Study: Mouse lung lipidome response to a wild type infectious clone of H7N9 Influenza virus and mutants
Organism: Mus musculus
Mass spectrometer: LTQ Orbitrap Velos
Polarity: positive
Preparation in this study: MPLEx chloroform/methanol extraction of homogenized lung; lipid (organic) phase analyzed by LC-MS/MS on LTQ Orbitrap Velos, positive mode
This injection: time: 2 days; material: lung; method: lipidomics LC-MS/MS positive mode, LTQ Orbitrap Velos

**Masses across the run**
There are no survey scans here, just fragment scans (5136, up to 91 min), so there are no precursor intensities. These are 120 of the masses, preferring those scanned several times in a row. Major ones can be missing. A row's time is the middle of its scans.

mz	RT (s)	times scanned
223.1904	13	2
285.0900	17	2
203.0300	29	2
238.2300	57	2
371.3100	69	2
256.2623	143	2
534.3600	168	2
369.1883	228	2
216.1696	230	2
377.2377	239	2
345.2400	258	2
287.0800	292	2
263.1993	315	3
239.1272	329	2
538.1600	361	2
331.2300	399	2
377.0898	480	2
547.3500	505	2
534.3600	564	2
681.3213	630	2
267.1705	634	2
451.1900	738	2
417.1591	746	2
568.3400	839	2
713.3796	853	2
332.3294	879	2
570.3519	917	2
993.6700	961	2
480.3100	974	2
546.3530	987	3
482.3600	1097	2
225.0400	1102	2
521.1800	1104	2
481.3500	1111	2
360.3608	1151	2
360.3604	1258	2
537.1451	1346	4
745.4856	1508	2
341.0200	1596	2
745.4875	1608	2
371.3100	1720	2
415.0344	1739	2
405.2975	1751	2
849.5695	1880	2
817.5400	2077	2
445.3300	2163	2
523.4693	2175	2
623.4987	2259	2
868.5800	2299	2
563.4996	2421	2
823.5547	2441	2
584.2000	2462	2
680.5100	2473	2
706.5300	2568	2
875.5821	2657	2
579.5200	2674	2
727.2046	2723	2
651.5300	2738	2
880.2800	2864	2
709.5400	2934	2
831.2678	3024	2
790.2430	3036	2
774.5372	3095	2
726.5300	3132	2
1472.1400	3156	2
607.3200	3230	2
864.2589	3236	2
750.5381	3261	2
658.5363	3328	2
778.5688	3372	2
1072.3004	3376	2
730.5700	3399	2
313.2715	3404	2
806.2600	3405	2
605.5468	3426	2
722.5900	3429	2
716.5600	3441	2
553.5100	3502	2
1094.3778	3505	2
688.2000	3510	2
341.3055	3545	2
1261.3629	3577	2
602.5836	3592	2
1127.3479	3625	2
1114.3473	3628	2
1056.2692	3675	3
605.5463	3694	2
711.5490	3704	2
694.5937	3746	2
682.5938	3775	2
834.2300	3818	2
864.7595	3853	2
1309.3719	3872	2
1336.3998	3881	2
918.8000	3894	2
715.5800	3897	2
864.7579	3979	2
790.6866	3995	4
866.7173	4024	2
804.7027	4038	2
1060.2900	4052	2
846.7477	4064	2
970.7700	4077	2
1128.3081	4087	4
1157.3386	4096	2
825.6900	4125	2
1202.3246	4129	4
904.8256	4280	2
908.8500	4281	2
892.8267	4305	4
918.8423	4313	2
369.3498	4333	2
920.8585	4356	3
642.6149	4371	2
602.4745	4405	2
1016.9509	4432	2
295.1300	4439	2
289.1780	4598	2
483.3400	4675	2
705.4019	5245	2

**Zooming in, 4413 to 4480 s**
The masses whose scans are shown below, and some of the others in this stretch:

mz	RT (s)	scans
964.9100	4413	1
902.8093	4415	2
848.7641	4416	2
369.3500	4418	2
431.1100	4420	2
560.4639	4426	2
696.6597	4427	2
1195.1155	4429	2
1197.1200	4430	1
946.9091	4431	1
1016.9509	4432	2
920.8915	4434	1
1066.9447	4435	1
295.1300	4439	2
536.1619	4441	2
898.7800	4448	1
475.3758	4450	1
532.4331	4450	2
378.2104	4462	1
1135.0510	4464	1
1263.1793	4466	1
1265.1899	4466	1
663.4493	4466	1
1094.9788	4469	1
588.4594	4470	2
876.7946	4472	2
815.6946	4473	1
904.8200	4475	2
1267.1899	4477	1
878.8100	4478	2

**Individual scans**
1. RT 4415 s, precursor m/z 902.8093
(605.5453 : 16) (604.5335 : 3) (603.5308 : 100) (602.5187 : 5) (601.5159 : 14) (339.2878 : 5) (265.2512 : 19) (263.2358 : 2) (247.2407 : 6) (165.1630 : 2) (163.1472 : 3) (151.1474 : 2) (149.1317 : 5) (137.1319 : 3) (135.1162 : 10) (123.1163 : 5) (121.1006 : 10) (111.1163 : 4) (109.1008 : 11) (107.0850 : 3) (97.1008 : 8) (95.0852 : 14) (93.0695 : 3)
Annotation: Level 3: TG 54:3 | C57H104O6 | [M+NH4]+. Sum composition; the individual chains are not resolved.
Peak formulas, by exact mass: 95.0852 C7H11+; 97.1008 C7H13+; 109.1008 C8H13+; 111.1163 C8H15+; 121.1006 C9H13+; 123.1163 C9H15+; 135.1162 C10H15+; 149.1317 C11H17+; 247.2407 C18H31+; 265.2512 C18H33O+; 339.2878 C21H39O3+; 601.5159 C39H69O4+; 603.5308 C39H71O4+; 605.5453 C39H73O4+

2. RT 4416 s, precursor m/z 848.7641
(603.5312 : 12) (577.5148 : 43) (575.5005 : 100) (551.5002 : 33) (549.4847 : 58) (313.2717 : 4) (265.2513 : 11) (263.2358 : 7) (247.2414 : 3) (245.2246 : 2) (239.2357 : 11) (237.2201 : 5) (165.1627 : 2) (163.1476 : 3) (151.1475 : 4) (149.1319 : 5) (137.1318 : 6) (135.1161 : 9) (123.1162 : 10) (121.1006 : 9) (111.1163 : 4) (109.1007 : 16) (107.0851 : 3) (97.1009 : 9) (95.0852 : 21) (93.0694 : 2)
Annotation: [M+NH4]+ of TG 50:2, C53H98O6 (rule-based lipid annotation). Only the total of carbons and double bonds is known.
Peak formulas, by exact mass: 95.0852 C7H11+; 97.1009 C7H13+; 109.1007 C8H13+; 111.1163 C8H15+; 121.1006 C9H13+; 123.1162 C9H15+; 135.1161 C10H15+; 137.1318 C10H17+; 149.1319 C11H17+; 237.2201 C16H29O+; 239.2357 C16H31O+; 263.2358 C18H31O+; 265.2513 C18H33O+; 313.2717 C19H37O3+; 549.4847 C35H65O4+; 551.5002 C35H67O4+; 575.5005 C37H67O4+; 577.5148 C37H69O4+; 603.5312 C39H71O4+

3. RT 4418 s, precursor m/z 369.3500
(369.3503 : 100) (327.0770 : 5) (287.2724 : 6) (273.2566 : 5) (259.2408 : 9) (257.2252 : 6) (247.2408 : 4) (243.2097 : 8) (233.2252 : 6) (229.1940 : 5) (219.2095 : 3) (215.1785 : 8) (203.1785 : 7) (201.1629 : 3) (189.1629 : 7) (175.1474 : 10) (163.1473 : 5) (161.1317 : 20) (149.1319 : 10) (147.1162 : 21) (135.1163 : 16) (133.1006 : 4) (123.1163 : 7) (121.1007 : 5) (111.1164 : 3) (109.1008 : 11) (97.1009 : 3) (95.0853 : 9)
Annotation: Composition C27H45+; not identified further.
Peak formulas, by exact mass: 95.0853 C7H11+; 97.1009 C7H13+; 109.1008 C8H13+; 111.1164 C8H15+; 121.1007 C9H13+; 123.1163 C9H15+; 133.1006 C10H13+; 135.1163 C10H15+; 147.1162 C11H15+; 149.1319 C11H17+; 161.1317 C12H17+; 163.1473 C12H19+; 175.1474 C13H19+ (C14H26 lost); 189.1629 C14H21+ (C13H24 lost); 201.1629 C15H21+ (C12H24 lost); 203.1785 C15H23+ (C12H22 lost); 215.1785 C16H23+ (C11H22 lost); 219.2095 C16H27+ (C11H18 lost); 229.1940 C17H25+ (C10H20 lost); 233.2252 C17H29+ (C10H16 lost); 243.2097 C18H27+ (C9H18 lost); 247.2408 C18H31+ (C9H14 lost); 257.2252 C19H29+ (C8H16 lost); 259.2408 C19H31+ (C8H14 lost); 273.2566 C20H33+ (C7H12 lost); 287.2724 C21H35+ (C6H10 lost); 369.3503 C27H45+ precursor

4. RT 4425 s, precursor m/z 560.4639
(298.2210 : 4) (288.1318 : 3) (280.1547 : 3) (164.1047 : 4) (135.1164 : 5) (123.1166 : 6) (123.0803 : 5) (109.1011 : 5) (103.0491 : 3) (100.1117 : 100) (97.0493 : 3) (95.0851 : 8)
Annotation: Composition C35H62NO4+; not identified further.
Peak formulas, by exact mass: 95.0851 C7H11+; 100.1117 C6H14N+; 109.1011 C8H13+; 123.0803 C8H11O+; 123.1166 C9H15+; 135.1164 C10H15+

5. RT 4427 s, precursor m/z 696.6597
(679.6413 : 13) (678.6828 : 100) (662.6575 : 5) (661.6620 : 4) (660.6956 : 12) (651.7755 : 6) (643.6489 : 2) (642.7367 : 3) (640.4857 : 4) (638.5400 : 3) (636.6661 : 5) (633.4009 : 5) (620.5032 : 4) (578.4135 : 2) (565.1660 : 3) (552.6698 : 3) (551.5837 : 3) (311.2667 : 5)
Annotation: Tentative composition C47H86NO2+. This scan alone may not settle the call. Some main peaks are unassigned, so the spectrum may be mixed.

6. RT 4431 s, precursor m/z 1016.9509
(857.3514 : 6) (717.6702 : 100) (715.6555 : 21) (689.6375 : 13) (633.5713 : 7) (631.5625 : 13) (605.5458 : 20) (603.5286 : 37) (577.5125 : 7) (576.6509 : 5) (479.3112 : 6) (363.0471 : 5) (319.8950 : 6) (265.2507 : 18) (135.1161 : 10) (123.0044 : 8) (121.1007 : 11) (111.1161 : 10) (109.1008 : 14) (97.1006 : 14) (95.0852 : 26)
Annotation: triacylglycerol; TG 62:2; C65H122O6; [M+NH4]+. Sum composition; the individual chains are not resolved.
Peak formulas, by exact mass: 95.0852 C7H11+; 97.1006 C7H13+; 109.1008 C8H13+; 111.1161 C8H15+; 121.1007 C9H13+; 135.1161 C10H15+; 265.2507 C18H33O+; 605.5458 C39H73O4+; 631.5625 C41H75O4+; 715.6555 C47H87O4+; 717.6702 C47H89O4+

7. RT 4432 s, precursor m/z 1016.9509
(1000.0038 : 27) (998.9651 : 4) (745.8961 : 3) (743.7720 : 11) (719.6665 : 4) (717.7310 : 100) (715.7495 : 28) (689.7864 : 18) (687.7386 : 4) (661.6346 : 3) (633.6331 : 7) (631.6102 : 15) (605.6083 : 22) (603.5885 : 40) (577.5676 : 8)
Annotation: Composition C65H126NO6+; not identified further. This scan alone may not settle the call.
Peak formulas, by exact mass: 689.7864 C49H101+

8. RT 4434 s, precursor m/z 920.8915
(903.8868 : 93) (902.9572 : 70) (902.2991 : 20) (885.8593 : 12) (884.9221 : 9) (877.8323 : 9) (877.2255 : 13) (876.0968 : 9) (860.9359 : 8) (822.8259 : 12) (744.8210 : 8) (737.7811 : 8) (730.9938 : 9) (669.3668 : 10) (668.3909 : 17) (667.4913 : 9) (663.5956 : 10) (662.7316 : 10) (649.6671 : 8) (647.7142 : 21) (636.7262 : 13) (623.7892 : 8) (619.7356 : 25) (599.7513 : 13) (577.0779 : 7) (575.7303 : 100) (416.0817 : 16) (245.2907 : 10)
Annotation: Tentative composition C59H118NO5+. This scan alone may not settle the call.

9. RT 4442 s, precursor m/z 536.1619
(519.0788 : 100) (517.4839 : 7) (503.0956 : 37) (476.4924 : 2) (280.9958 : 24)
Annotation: Reads as siloxane background ion. This scan alone may not settle the call.

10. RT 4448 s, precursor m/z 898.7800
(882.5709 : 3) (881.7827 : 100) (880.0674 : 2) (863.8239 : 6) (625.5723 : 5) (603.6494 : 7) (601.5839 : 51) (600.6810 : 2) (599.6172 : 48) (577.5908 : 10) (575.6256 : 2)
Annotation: Tentative composition C57H104NO6+.
Peak formulas, by exact mass: 577.5908 C39H77O2+; 625.5723 C39H77O5+; 881.7827 C57H103NO5+•

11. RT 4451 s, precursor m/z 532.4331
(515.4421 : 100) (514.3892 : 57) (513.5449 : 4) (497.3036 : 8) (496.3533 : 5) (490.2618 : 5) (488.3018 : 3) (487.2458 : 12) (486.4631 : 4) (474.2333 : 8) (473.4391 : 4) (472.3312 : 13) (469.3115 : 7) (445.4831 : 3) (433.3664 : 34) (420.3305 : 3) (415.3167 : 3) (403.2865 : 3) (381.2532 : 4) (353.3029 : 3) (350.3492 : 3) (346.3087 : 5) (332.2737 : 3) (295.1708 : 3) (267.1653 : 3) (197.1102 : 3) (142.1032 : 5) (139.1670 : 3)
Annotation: Tentative composition C33H58NO4+. This scan alone may not settle the call. Some main peaks are unassigned, so the spectrum may be mixed.

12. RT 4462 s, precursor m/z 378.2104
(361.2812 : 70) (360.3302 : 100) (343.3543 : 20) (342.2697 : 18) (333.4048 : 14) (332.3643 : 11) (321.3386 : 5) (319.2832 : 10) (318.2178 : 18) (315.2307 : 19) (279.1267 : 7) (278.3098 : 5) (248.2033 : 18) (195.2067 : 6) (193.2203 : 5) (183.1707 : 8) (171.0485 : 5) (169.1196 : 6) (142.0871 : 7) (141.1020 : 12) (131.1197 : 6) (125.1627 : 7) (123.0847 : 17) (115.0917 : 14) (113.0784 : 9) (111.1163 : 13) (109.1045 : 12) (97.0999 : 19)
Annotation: Small ions: 141.1020 C7H13N2O+, 111.1163 C8H15+. No formula scored well. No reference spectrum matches.

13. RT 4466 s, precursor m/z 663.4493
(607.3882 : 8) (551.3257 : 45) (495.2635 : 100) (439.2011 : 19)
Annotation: Tris(2,4-di-tert-butylphenyl)phosphate, C42H63O4P, [M+H]+, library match (level 2). SMILES CC(C)(C)c1ccc(OP(=O)(Oc2ccc(C(C)(C)C)cc2C(C)(C)C)Oc2ccc(C(C)(C)C)cc2C(C)(C)C)c(C(C)(C)C)c1.
Peak formulas, by exact mass: 439.2011 C26H32O4P+; 495.2635 C30H40O4P+ (C12H24 lost); 551.3257 C34H48O4P+ (C8H16 lost); 607.3882 C38H56O4P+ (C4H8 lost)

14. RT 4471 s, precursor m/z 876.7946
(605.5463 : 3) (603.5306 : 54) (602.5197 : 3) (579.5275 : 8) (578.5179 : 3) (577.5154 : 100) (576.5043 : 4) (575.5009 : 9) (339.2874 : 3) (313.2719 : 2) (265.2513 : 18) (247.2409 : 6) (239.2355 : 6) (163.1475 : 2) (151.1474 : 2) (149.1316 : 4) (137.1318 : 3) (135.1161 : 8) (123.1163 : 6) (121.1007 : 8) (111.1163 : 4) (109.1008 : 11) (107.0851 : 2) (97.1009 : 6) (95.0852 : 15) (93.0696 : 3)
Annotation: triacylglycerol; TG 52:2; C55H102O6; [M+NH4]+.
Peak formulas, by exact mass: 95.0852 C7H11+; 97.1009 C7H13+; 109.1008 C8H13+; 111.1163 C8H15+; 121.1007 C9H13+; 123.1163 C9H15+; 135.1161 C10H15+; 239.2355 C16H31O+; 247.2409 C18H31+; 265.2513 C18H33O+; 575.5009 C37H67O4+; 577.5154 C37H69O4+; 603.5306 C39H71O4+

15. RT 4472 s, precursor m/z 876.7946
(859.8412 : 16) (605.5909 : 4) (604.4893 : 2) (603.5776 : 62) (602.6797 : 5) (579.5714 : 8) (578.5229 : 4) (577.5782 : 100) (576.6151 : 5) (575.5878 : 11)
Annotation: Composition C55H106NO6+; not identified further. This scan alone may not settle the call.

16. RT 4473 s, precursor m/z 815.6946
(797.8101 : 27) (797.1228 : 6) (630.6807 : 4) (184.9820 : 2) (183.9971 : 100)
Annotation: Tentative composition C47H96N2O6P+. Some main peaks are unassigned, so the spectrum may be mixed.

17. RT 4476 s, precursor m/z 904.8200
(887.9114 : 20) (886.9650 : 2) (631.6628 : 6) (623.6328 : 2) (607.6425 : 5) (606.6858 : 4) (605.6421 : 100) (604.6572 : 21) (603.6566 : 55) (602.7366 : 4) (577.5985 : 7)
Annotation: Tentative composition C57H108NO6+. What was isolated is the M+2 isotope of that ion.

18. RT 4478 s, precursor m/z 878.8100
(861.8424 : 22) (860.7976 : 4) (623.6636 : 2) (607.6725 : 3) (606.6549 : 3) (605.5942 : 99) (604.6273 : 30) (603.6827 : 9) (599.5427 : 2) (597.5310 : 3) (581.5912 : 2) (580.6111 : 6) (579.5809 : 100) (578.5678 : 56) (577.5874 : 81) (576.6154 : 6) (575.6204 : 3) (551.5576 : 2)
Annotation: Composition C55H108NO6+; not identified further. This scan alone may not settle the call.

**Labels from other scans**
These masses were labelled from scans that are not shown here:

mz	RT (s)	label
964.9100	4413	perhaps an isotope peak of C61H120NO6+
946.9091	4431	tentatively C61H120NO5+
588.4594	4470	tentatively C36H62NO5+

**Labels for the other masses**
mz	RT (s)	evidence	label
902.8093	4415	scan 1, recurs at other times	TG 54:3, C57H104O6 [M+NH4]+ (perhaps background, or a peak's tail)
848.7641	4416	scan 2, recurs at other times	TG 50:2, C53H98O6 [M+NH4]+ (perhaps background, or a peak's tail)
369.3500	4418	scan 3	C27H45+
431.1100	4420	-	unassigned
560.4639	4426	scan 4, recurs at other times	C35H62NO4+ (perhaps background, or a peak's tail)
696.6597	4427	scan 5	tentatively C47H86NO2+ (the spectrum may be mixed)
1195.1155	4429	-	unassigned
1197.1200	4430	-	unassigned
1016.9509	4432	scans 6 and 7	TG 62:2, C65H122O6 [M+NH4]+
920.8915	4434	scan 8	tentatively C59H118NO5+
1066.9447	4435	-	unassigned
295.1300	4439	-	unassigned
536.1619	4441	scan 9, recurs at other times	probably a siloxane background ion (perhaps background, or a peak's tail)
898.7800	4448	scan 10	tentatively C57H104NO6+
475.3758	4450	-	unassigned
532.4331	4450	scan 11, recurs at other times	tentatively C33H58NO4+ (the spectrum may be mixed) (perhaps background, or a peak's tail)
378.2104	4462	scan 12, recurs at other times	unassigned (perhaps background, or a peak's tail)
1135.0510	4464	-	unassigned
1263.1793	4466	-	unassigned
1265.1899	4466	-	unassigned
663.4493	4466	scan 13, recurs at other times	putatively Tris(2,4-di-tert-butylphenyl)phosphate, C42H63O4P [M+H]+, usually a lab contaminant (perhaps background, or a peak's tail)
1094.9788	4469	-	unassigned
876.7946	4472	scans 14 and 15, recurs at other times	TG 52:2, C55H102O6 [M+NH4]+ (perhaps background, or a peak's tail)
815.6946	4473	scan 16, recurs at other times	tentatively C47H96N2O6P+ (the spectrum may be mixed) (perhaps background, or a peak's tail)
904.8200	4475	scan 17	perhaps an isotope peak of C57H108NO6+
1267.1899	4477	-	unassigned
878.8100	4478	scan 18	probably C55H108NO6+